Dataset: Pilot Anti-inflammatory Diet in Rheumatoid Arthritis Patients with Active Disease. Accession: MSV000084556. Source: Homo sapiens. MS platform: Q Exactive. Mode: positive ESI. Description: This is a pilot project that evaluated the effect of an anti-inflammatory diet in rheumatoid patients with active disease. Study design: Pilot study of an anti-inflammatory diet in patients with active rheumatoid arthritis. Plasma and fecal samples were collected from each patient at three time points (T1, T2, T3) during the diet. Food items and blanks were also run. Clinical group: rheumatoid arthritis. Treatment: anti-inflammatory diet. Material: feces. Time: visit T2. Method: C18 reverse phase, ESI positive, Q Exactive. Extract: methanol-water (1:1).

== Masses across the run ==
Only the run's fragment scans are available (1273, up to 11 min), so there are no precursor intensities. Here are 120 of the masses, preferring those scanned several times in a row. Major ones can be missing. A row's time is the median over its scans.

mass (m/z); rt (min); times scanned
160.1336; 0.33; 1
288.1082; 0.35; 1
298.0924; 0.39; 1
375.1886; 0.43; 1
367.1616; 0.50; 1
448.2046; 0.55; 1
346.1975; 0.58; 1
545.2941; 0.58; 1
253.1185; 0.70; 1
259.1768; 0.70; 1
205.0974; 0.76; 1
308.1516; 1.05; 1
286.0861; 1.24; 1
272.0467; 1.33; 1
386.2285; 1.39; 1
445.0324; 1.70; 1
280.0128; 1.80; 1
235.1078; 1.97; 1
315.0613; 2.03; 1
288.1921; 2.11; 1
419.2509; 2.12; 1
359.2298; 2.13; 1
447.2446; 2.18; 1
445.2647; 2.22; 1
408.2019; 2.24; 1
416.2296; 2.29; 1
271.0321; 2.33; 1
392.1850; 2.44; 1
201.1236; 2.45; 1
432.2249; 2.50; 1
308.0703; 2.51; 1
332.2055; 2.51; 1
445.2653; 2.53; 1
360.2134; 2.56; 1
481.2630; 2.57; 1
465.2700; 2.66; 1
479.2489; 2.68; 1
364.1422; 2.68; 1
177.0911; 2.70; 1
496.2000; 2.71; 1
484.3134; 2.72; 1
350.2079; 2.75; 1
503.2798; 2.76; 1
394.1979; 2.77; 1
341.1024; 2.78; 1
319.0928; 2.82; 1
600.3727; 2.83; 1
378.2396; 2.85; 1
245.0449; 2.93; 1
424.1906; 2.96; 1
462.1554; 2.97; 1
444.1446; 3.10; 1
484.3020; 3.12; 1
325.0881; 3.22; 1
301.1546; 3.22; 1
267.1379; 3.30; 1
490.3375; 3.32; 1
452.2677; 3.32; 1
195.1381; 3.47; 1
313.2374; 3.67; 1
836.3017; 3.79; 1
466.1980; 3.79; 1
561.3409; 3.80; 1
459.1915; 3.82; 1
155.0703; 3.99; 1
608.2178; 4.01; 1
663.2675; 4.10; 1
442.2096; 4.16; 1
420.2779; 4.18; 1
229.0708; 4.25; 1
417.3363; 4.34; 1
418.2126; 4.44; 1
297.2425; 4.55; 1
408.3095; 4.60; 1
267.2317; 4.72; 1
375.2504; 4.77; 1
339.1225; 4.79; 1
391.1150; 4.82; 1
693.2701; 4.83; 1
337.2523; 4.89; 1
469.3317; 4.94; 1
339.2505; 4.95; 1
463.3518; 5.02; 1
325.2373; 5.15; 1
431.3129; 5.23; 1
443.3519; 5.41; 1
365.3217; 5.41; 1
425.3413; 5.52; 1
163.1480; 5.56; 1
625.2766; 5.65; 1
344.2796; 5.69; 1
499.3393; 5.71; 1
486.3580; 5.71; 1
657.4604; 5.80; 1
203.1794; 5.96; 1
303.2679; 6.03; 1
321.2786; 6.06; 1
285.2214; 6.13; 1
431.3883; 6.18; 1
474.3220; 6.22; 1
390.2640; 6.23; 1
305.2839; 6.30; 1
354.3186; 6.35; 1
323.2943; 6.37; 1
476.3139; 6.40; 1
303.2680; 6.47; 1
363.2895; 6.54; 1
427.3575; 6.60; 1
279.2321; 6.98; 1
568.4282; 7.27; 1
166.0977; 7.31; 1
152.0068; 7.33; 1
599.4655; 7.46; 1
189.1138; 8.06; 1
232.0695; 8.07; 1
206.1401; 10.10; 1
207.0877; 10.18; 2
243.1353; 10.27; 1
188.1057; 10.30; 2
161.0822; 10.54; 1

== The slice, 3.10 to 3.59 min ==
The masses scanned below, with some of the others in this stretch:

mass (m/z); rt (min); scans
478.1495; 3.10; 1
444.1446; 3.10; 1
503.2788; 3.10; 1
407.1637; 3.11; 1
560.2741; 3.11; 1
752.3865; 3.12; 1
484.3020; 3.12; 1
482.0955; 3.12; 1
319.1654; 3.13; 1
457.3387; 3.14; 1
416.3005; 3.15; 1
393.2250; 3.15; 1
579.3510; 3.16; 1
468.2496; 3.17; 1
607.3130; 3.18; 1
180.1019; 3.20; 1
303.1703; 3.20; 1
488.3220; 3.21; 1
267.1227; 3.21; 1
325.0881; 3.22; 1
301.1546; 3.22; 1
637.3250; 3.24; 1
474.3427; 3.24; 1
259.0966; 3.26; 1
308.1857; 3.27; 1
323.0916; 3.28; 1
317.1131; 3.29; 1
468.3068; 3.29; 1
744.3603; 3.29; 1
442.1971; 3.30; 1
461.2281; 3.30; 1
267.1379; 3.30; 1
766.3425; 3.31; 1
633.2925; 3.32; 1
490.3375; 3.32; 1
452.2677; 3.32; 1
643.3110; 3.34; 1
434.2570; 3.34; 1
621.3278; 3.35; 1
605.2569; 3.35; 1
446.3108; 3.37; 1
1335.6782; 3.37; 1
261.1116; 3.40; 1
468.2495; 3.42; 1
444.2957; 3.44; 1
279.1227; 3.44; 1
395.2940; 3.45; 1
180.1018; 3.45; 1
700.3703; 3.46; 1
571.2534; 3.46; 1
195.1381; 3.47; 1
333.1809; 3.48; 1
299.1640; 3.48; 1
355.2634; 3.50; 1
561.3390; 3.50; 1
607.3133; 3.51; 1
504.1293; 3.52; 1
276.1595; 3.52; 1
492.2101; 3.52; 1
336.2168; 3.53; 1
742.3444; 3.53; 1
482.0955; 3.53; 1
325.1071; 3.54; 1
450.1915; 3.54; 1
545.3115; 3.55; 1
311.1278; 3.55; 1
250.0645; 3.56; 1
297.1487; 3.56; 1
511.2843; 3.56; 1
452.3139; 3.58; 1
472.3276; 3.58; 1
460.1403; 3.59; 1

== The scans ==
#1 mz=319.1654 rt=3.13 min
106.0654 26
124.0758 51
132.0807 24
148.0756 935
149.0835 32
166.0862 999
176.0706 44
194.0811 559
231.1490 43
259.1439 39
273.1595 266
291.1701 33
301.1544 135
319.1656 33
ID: Ion C17H23N2O4+, likely [M+H]+ of C17H22N2O4; structure open.
Peak formulas, by exact mass:
  124.0758 C7H10NO+
  148.0756 C9H10NO+
  166.0862 C9H12NO2+
  176.0706 C10H10NO2+
  194.0811 C10H12NO3+
  231.1490 C14H19N2O+ loss of C3H4O3
  273.1595 C16H21N2O2+ loss of CH2O2
  301.1544 C17H21N2O3+ loss of H2O
  319.1656 C17H23N2O4+ (precursor)

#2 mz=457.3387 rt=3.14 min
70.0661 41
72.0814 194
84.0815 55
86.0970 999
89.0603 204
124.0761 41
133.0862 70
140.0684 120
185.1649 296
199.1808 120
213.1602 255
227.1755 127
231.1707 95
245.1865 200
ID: Ion C23H45N4O5+, likely [M+H]+ of C23H44N4O5; structure open.
Peak formulas, by exact mass:
  70.0661 C4H8N+
  72.0814 C4H10N+
  84.0815 C5H10N+
  86.0970 C5H12N+
  124.0761 C7H10NO+
  185.1649 C10H21N2O+
  199.1808 C11H23N2O+
  213.1602 C11H21N2O2+
  227.1755 C12H23N2O2+
  231.1707 C11H23N2O3+
  245.1865 C12H25N2O3+

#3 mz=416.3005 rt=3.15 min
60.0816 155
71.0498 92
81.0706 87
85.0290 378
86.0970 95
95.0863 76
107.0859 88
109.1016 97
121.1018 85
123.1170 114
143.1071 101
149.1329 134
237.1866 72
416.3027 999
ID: Lipid: CAR 15:1;O2 (C22H41NO6, [M+H]+).
Peak formulas, by exact mass:
  60.0816 C3H10N+
  71.0498 C4H7O+
  81.0706 C6H9+
  85.0290 C4H5O2+
  86.0970 C5H12N+
  95.0863 C7H11+
  107.0859 C8H11+
  109.1016 C8H13+
  121.1018 C9H13+
  123.1170 C9H15+
  143.1071 C8H15O2+
  149.1329 C11H17+
  416.3027 C22H42NO6+ (precursor)

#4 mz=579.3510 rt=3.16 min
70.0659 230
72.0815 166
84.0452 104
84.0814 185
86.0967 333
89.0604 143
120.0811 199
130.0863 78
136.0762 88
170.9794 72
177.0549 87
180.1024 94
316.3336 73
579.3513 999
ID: Fragments with one fitting formula: 136.0762 C8H10NO+, 130.0863 C6H12NO2+, 120.0811 C8H10N+, 89.0604 C4H9O2+, 86.0967 C5H12N+, 84.0814 C5H10N+, 84.0452 C4H6NO+, 72.0815 C4H10N+, 70.0659 C4H8N+.

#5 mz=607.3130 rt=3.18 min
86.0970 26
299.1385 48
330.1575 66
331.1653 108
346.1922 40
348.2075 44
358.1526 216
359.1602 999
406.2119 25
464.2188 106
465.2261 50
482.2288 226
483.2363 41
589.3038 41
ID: Ion C33H43N4O7+, likely [M+H]+ of C33H42N4O7; structure open. Likely class: Tetrapyrroles and derivatives.
Peak formulas, by exact mass:
  299.1385 C17H19N2O3+
  331.1653 C18H23N2O4+
  348.2075 C22H26N3O+
  358.1526 C19H22N2O5+•
  359.1602 C19H23N2O5+
  464.2188 C26H30N3O5+
  482.2288 C26H32N3O6+
  589.3038 C33H41N4O6+ loss of H2O

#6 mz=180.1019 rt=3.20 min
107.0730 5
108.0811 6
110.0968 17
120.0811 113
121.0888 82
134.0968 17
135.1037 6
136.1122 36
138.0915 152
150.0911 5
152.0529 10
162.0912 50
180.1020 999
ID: Ion formula C10H14NO2+; adduct and structure open.
Peak formulas, by exact mass:
  110.0968 C7H12N+ loss of C3H2O2
  120.0811 C8H10N+ loss of C2H4O2
  121.0888 C8H11N+•
  134.0968 C9H12N+ loss of CH2O2
  136.1122 C9H14N+ loss of CO2
  138.0915 C8H12NO+ loss of C2H2O
  162.0912 C10H12NO+ loss of H2O
  180.1020 C10H14NO2+ (precursor)

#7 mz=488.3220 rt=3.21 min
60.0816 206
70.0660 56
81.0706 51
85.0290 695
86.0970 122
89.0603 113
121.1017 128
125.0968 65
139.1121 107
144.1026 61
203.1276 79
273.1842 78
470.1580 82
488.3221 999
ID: Tentative composition C25H46NO8+.
Peak formulas, by exact mass:
  60.0816 C3H10N+
  70.0660 C4H8N+
  81.0706 C6H9+
  85.0290 C4H5O2+
  86.0970 C5H12N+
  89.0603 C4H9O2+
  121.1017 C9H13+
  125.0968 C8H13O+
  139.1121 C9H15O+
  144.1026 C7H14NO2+
  203.1276 C10H19O4+
  488.3221 C25H46NO8+ (precursor)

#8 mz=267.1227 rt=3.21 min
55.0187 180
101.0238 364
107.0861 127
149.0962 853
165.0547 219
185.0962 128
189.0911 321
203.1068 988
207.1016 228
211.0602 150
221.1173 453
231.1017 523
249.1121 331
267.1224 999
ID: Tentative composition C14H19O5+.
Peak formulas, by exact mass:
  55.0187 C3H3O+
  101.0238 C4H5O3+
  107.0861 C8H11+
  149.0962 C10H13O+
  165.0547 C9H9O3+
  185.0962 C13H13O+
  189.0911 C12H13O2+ loss of C2H6O3
  203.1068 C13H15O2+ loss of CH2O2 + H2O
  207.1016 C12H15O3+ loss of C2H4O2
  211.0602 C10H11O5+ loss of C4H8
  221.1173 C13H17O3+ loss of CH2O2
  231.1017 C14H15O3+ loss of 2 H2O
  249.1121 C14H17O4+ loss of H2O
  267.1224 C14H19O5+ (precursor)

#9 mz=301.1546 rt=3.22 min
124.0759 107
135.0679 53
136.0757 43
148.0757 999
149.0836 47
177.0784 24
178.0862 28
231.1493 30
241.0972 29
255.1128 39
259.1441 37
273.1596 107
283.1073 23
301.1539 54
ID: Ion formula C17H21N2O3+; adduct and structure open.
Peak formulas, by exact mass:
  124.0759 C7H10NO+
  136.0757 C8H10NO+
  148.0757 C9H10NO+
  273.1596 C16H21N2O2+ loss of CO
  301.1539 C17H21N2O3+ (precursor)

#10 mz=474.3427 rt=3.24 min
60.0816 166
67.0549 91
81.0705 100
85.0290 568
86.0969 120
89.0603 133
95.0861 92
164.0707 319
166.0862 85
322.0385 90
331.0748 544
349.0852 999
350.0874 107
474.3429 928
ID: Fragments with one fitting formula: 95.0861 C7H11+, 89.0603 C4H9O2+, 86.0969 C5H12N+, 85.0290 C4H5O2+, 81.0705 C6H9+, 67.0549 C5H7+.

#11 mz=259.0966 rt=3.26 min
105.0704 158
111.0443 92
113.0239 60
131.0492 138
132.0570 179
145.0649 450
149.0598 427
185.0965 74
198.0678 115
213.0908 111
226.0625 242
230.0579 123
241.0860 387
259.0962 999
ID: Ion formula C15H15O4+; adduct and structure open.
Peak formulas, by exact mass:
  105.0704 C8H9+
  111.0443 C6H7O2+
  113.0239 C5H5O3+
  131.0492 C9H7O+
  132.0570 C9H8O+•
  145.0649 C10H9O+
  149.0598 C9H9O2+
  185.0965 C13H13O+ loss of C2H2O3
  198.0678 C13H10O2+•
  213.0908 C14H13O2+ loss of CH2O2
  226.0625 C14H10O3+•
  230.0579 C13H10O4+•
  241.0860 C15H13O3+ loss of H2O
  259.0962 C15H15O4+ (precursor)

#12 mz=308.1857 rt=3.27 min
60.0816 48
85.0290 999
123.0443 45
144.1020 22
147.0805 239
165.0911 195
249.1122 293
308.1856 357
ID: Ion formula C17H26NO4+; adduct and structure open.
Peak formulas, by exact mass:
  60.0816 C3H10N+
  85.0290 C4H5O2+
  123.0443 C7H7O2+
  147.0805 C10H11O+
  165.0911 C10H13O2+
  249.1122 C14H17O4+ loss of C3H9N
  308.1856 C17H26NO4+ (precursor)

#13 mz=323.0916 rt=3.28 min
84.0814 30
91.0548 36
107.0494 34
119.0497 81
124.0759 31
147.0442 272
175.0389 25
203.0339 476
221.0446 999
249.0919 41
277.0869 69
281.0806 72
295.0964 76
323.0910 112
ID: Ion C19H15O5+, likely [M+H]+ of C19H14O5; structure open. Likely class: Coumarins and derivatives.
Peak formulas, by exact mass:
  119.0497 C8H7O+
  147.0442 C9H7O2+
  203.0339 C11H7O4+
  221.0446 C11H9O5+
  249.0919 C17H13O2+ loss of C2H2O3
  277.0869 C18H13O3+ loss of CH2O2
  281.0806 C17H13O4+ loss of C2H2O
  295.0964 C18H15O4+ loss of CO
  323.0910 C19H15O5+ (precursor)

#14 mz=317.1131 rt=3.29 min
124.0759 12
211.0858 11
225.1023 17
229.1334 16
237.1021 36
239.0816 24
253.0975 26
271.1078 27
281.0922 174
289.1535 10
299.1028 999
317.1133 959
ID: Ion formula C16H17N2O5+; adduct and structure open.
Peak formulas, by exact mass:
  281.0922 C16H13N2O3+ loss of 2 H2O
  299.1028 C16H15N2O4+ loss of H2O
  317.1133 C16H17N2O5+ (precursor)

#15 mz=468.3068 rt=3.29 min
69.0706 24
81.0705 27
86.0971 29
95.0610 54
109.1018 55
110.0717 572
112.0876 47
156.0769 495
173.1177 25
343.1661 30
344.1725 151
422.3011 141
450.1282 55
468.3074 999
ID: Ion C24H42N3O6+, likely [M+H]+ of C24H41N3O6; structure open.
Peak formulas, by exact mass:
  69.0706 C5H9+
  81.0705 C6H9+
  86.0971 C5H12N+
  95.0610 C5H7N2+
  109.1018 C8H13+
  110.0717 C5H8N3+
  112.0876 C5H10N3+
  156.0769 C6H10N3O2+
  173.1177 C9H17O3+
  422.3011 C23H40N3O4+ loss of CH2O2
  468.3074 C24H42N3O6+ (precursor)

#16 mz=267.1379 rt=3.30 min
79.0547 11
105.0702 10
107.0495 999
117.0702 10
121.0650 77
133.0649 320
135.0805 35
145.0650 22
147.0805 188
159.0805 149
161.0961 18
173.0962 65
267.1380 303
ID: Ion formula C18H19O2+; adduct and structure open.
Peak formulas, by exact mass:
  107.0495 C7H7O+
  121.0650 C8H9O+
  133.0649 C9H9O+
  147.0805 C10H11O+
  159.0805 C11H11O+
  173.0962 C12H13O+ loss of C6H6O
  267.1380 C18H19O2+ (precursor)

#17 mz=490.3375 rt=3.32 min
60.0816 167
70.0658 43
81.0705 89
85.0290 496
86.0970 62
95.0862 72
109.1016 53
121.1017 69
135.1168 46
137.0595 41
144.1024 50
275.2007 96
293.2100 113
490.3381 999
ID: Tentatively the lipid CAR 18:1;O4 (C25H47NO8, [M+H]+).
Peak formulas, by exact mass:
  60.0816 C3H10N+
  70.0658 C4H8N+
  81.0705 C6H9+
  85.0290 C4H5O2+
  86.0970 C5H12N+
  95.0862 C7H11+
  109.1016 C8H13+
  121.1017 C9H13+
  135.1168 C10H15+
  137.0595 C8H9O2+
  144.1024 C7H14NO2+
  490.3381 C25H48NO8+ (precursor)

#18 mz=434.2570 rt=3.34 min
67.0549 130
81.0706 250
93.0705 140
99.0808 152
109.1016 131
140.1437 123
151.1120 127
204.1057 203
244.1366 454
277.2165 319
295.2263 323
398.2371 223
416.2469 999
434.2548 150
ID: Ion C21H40NO6S+, likely [M+H]+ of C21H39NO6S; structure open.
Peak formulas, by exact mass:
  67.0549 C5H7+
  81.0706 C6H9+
  93.0705 C7H9+
  99.0808 C6H11O+
  109.1016 C8H13+
  140.1437 C9H18N+
  151.1120 C10H15O+
  204.1057 C9H18NO2S+
  244.1366 C12H22NO2S+
  277.2165 C18H29O2+
  295.2263 C18H31O3+
  398.2371 C21H36NO4S+ loss of 2 H2O
  416.2469 C21H38NO5S+ loss of H2O
  434.2548 C21H40NO6S+ (precursor)

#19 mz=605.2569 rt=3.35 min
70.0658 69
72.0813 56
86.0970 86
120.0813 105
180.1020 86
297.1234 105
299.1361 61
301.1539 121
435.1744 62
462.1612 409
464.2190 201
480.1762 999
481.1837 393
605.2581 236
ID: Fragments with one fitting formula: 120.0813 C8H10N+, 86.0970 C5H12N+, 72.0813 C4H10N+, 70.0658 C4H8N+.

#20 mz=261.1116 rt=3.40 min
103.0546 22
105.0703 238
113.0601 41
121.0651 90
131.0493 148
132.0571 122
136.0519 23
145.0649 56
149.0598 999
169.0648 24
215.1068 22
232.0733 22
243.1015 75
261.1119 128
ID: Ion formula C15H17O4+; adduct and structure open. Likely class: Prenol lipids.
Peak formulas, by exact mass:
  105.0703 C8H9+
  113.0601 C6H9O2+
  121.0651 C8H9O+
  131.0493 C9H7O+
  132.0571 C9H8O+•
  145.0649 C10H9O+
  149.0598 C9H9O2+
  243.1015 C15H15O3+ loss of H2O
  261.1119 C15H17O4+ (precursor)

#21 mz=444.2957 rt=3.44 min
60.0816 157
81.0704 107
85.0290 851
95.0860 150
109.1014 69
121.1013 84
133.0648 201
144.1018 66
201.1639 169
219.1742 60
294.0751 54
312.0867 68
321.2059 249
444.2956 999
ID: Tentatively the lipid CAR 16:2;O3 (C23H41NO7, [M+H]+).
Peak formulas, by exact mass:
  60.0816 C3H10N+
  81.0704 C6H9+
  85.0290 C4H5O2+
  95.0860 C7H11+
  109.1014 C8H13+
  121.1013 C9H13+
  133.0648 C9H9O+
  144.1018 C7H14NO2+
  201.1639 C15H21+
  219.1742 C15H23O+
  444.2956 C23H42NO7+ (precursor)

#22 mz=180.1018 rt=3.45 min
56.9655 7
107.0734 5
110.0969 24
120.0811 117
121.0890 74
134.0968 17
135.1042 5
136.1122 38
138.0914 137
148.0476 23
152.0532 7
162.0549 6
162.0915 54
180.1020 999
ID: Ion formula C10H14NO2+; adduct and structure open.
Peak formulas, by exact mass:
  110.0969 C7H12N+ loss of C3H2O2
  120.0811 C8H10N+ loss of C2H4O2
  121.0890 C8H11N+•
  134.0968 C9H12N+ loss of CH2O2
  136.1122 C9H14N+ loss of CO2
  138.0914 C8H12NO+ loss of C2H2O
  162.0915 C10H12NO+ loss of H2O
  180.1020 C10H14NO2+ (precursor)

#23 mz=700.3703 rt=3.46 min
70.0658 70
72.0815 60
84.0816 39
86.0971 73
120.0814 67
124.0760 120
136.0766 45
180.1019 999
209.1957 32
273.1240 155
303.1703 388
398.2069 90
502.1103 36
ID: Fragments with one fitting formula: 124.0760 C7H10NO+, 120.0814 C8H10N+, 86.0971 C5H12N+, 72.0815 C4H10N+, 70.0658 C4H8N+.

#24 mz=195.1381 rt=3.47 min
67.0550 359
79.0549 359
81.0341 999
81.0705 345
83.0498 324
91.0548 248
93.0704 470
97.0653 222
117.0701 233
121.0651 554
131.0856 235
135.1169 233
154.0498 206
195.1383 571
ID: Ion formula C12H19O2+; adduct and structure open.
Peak formulas, by exact mass:
  67.0550 C5H7+
  79.0549 C6H7+
  81.0341 C5H5O+
  81.0705 C6H9+
  83.0498 C5H7O+
  91.0548 C7H7+
  93.0704 C7H9+
  97.0653 C6H9O+ loss of C6H10O
  117.0701 C9H9+
  121.0651 C8H9O+ loss of C4H10O
  131.0856 C10H11+
  135.1169 C10H15+ loss of C2H4O2
  195.1383 C12H19O2+ (precursor)

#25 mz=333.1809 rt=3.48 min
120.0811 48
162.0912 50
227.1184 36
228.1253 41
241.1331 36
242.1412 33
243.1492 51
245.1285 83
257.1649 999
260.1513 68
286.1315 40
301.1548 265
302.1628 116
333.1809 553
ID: Ion C18H25N2O4+, likely [M+H]+ of C18H24N2O4; structure open.
Peak formulas, by exact mass:
  120.0811 C8H10N+
  162.0912 C10H12NO+
  243.1492 C15H19N2O+ loss of C3H6O3
  245.1285 C14H17N2O2+ loss of C4H8O2
  257.1649 C16H21N2O+ loss of C2H4O3
  301.1548 C17H21N2O3+ loss of CH4O
  302.1628 C17H22N2O3+•
  333.1809 C18H25N2O4+ (precursor)

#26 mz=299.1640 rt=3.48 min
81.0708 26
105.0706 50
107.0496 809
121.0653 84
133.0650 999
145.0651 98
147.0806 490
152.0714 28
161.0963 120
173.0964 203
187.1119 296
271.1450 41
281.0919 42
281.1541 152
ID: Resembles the [M+H-H2O]+ spectrum of Enterodiol (OCC(Cc1cccc(O)c1)C(CO)Cc1cccc(O)c1, m/z 285.1485); the precursor differs by +CH2. That gives C19H23O3+. Likely change: one more CH2 (methylated form or homolog). The scaffold is a hypothesis.
Peak formulas, by exact mass:
  105.0706 C8H9+
  107.0496 C7H7O+
  121.0653 C8H9O+
  133.0650 C9H9O+
  145.0651 C10H9O+
  147.0806 C10H11O+
  161.0963 C11H13O+
  173.0964 C12H13O+
  187.1119 C13H15O+
  281.1541 C19H21O2+ loss of H2O

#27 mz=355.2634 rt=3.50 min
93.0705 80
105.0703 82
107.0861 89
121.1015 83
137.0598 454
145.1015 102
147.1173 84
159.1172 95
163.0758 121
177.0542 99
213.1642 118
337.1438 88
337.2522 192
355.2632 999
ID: Ion formula C24H35O2+; adduct and structure open.
Peak formulas, by exact mass:
  93.0705 C7H9+
  105.0703 C8H9+
  107.0861 C8H11+
  121.1015 C9H13+
  137.0598 C8H9O2+
  145.1015 C11H13+
  147.1173 C11H15+
  159.1172 C12H15+
  163.0758 C10H11O2+
  213.1642 C16H21+
  337.2522 C24H33O+ loss of H2O
  355.2632 C24H35O2+ (precursor)

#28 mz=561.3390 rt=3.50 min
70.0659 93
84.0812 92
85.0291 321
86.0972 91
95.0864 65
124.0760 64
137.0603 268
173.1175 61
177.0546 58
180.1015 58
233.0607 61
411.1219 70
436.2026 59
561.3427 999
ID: Formula candidates: C27H49N2O10+ 0.10. Fragments with one fitting formula: 173.1175 C9H17O3+, 137.0603 C8H9O2+, 124.0760 C7H10NO+, 95.0864 C7H11+, 86.0972 C5H12N+, 85.0291 C4H5O2+, 84.0812 C5H10N+, 70.0659 C4H8N+.

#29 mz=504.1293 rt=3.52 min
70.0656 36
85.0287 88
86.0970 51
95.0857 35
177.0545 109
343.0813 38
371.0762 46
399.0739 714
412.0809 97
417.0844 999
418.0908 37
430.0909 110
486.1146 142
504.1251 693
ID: Fragments with one fitting formula: 86.0970 C5H12N+, 85.0287 C4H5O2+.

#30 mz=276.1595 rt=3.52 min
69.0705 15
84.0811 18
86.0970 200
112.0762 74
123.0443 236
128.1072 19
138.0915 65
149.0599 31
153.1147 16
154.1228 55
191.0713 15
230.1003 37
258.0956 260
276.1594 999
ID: Ion C16H22NO3+, likely [M+H]+ of C16H21NO3; structure open.
Peak formulas, by exact mass:
  69.0705 C5H9+
  84.0811 C5H10N+
  86.0970 C5H12N+
  112.0762 C6H10NO+
  123.0443 C7H7O2+
  128.1072 C7H14NO+
  138.0915 C8H12NO+
  149.0599 C9H9O2+
  154.1228 C9H16NO+
  191.0713 C11H11O3+ loss of C5H11N
  276.1594 C16H22NO3+ (precursor)
Ranked candidates for C16H21NO3 [M+H]+:
  O=C(C=CCCc1ccc(O)c(O)c1)N1CCCCC1 (in silico) (0.15)
  something else (0.85)

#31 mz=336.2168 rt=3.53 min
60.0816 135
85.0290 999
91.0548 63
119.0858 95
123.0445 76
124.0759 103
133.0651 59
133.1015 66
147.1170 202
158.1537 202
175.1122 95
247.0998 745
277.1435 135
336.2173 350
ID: Tentatively the lipid CAR 12:4 (C19H29NO4, [M+H]+).
Peak formulas, by exact mass:
  60.0816 C3H10N+
  85.0290 C4H5O2+
  91.0548 C7H7+
  119.0858 C9H11+
  123.0445 C7H7O2+
  124.0759 C7H10NO+
  133.0651 C9H9O+
  133.1015 C10H13+
  147.1170 C11H15+
  158.1537 C9H20NO+
  175.1122 C12H15O+
  277.1435 C16H21O4+ loss of C3H9N
  336.2173 C19H30NO4+ (precursor)

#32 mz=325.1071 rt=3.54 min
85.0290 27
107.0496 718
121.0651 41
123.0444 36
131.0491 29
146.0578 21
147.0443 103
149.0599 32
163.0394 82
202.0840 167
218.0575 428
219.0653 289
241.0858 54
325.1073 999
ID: Ion formula C19H17O5+; adduct and structure open.
Peak formulas, by exact mass:
  107.0496 C7H7O+
  121.0651 C8H9O+
  123.0444 C7H7O2+
  131.0491 C9H7O+
  147.0443 C9H7O2+
  149.0599 C9H9O2+
  163.0394 C9H7O3+
  218.0575 C12H10O4+•
  219.0653 C12H11O4+
  241.0858 C15H13O3+ loss of C4H4O2
  325.1073 C19H17O5+ (precursor)

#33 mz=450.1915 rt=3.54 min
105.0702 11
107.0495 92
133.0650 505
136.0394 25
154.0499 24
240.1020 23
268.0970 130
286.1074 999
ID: Formula candidates: C26H28NO6+ 0.90; C18H32N3O8S+ 0.09. The first would be C26H27NO6 as [M+H]+. If C26H28NO6+: fragments: 286.1074 C16H16NO4+, 268.0970 C16H14NO3+, 133.0650 C9H9O+, 107.0495 C7H7O+.

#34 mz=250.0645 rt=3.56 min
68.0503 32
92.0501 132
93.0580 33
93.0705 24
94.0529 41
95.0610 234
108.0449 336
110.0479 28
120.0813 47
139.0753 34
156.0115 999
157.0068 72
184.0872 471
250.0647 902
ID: Neutral formula C11H11N3O2S ([M+H]+); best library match Sulfapyridine, SMILES Nc1ccc(S(=O)(=O)Nc2ccccn2)cc1. (Benzenoids > Benzene and substituted derivatives).
Peak formulas, by exact mass:
  92.0501 C6H6N+ (piece *c1ccc(N)cc1)
  95.0610 C5H7N2+ (piece *Nc1ccccn1)
  108.0449 C6H6NO+
  156.0115 C6H6NO2S+ (piece *S(=O)(=O)c1ccc(N)cc1)
  157.0068 C5H5N2O2S+ (piece *S(=O)(=O)Nc1ccccn1)
  184.0872 C11H10N3+ loss of H2O2S
  250.0647 C11H12N3O2S+ (precursor)

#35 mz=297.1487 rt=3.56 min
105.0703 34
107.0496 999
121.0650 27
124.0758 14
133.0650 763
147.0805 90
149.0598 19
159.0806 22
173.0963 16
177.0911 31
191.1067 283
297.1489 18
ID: Ion formula C19H21O3+; adduct and structure open.
Peak formulas, by exact mass:
  107.0496 C7H7O+
  133.0650 C9H9O+
  147.0805 C10H11O+
  191.1067 C12H15O2+
  297.1489 C19H21O3+ (precursor)

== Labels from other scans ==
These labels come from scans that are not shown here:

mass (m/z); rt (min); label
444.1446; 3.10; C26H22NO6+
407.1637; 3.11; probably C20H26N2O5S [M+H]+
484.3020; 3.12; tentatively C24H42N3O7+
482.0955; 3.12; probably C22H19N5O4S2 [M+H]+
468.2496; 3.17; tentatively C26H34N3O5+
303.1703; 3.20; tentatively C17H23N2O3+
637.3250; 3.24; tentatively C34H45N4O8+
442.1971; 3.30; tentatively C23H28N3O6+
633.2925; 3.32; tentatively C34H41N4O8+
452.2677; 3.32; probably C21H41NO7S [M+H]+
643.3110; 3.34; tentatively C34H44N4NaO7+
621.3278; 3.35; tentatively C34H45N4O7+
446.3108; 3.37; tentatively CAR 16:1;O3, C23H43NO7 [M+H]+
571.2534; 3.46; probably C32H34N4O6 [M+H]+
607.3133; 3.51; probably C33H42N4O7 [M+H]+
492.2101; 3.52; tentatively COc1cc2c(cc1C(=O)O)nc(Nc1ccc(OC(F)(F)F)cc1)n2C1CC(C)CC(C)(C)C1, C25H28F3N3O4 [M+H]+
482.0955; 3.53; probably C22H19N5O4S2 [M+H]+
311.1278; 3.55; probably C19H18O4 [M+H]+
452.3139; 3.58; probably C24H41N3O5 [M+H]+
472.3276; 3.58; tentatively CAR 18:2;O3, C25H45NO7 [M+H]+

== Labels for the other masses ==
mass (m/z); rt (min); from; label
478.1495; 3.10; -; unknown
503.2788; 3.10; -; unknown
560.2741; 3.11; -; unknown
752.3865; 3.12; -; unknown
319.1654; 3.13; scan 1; probably C17H22N2O4 [M+H]+
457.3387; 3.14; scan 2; probably C23H44N4O5 [M+H]+
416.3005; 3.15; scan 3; CAR 15:1;O2, C22H41NO6 [M+H]+
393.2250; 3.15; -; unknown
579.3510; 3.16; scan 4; unknown
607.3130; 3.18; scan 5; probably C33H42N4O7 [M+H]+
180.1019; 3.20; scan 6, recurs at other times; C10H14NO2+ (perhaps background, or a peak's tail)
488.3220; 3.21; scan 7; tentatively C25H46NO8+
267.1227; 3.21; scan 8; tentatively C14H19O5+
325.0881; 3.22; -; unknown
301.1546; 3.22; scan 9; C17H21N2O3+
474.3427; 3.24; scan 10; unknown
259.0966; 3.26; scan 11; C15H15O4+
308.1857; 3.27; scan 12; C17H26NO4+
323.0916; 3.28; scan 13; probably C19H14O5 [M+H]+
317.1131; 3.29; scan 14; C16H17N2O5+
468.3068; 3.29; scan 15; probably C24H41N3O6 [M+H]+
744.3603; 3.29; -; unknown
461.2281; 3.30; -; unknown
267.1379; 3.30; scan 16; C18H19O2+
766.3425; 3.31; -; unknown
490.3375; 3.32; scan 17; tentatively CAR 18:1;O4, C25H47NO8 [M+H]+
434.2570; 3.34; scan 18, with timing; probably [M+H-H2O]+ of the molecule that gives 452.2677 (C21H41NO7S)
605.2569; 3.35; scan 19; unknown
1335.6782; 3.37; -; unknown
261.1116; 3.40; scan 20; C15H17O4+
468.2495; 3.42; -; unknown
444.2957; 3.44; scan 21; tentatively CAR 16:2;O3, C23H41NO7 [M+H]+
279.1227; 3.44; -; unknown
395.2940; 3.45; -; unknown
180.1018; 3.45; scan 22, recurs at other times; C10H14NO2+ (perhaps background, or a peak's tail)
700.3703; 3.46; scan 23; unknown
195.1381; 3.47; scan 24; C12H19O2+
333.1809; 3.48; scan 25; probably C18H24N2O4 [M+H]+
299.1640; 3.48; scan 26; C19H23O3+
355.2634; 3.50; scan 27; C24H35O2+
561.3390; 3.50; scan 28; unknown
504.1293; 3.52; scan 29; unknown
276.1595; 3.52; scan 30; probably C16H21NO3 [M+H]+
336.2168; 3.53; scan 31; tentatively CAR 12:4, C19H29NO4 [M+H]+
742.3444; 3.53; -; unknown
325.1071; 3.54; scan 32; C19H17O5+
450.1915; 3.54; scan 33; unknown
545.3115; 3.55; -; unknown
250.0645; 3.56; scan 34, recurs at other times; putatively Sulfapyridine, C11H11N3O2S [M+H]+, often an added standard (perhaps background, or a peak's tail)
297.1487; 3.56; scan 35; C19H21O3+
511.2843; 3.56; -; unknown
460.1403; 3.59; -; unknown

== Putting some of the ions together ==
- At 3.32 min, 2 masses probably come from one molecule, C21H41NO7S: 452.2677 [M+H]+ and 434.2570 [M+H-H2O]+.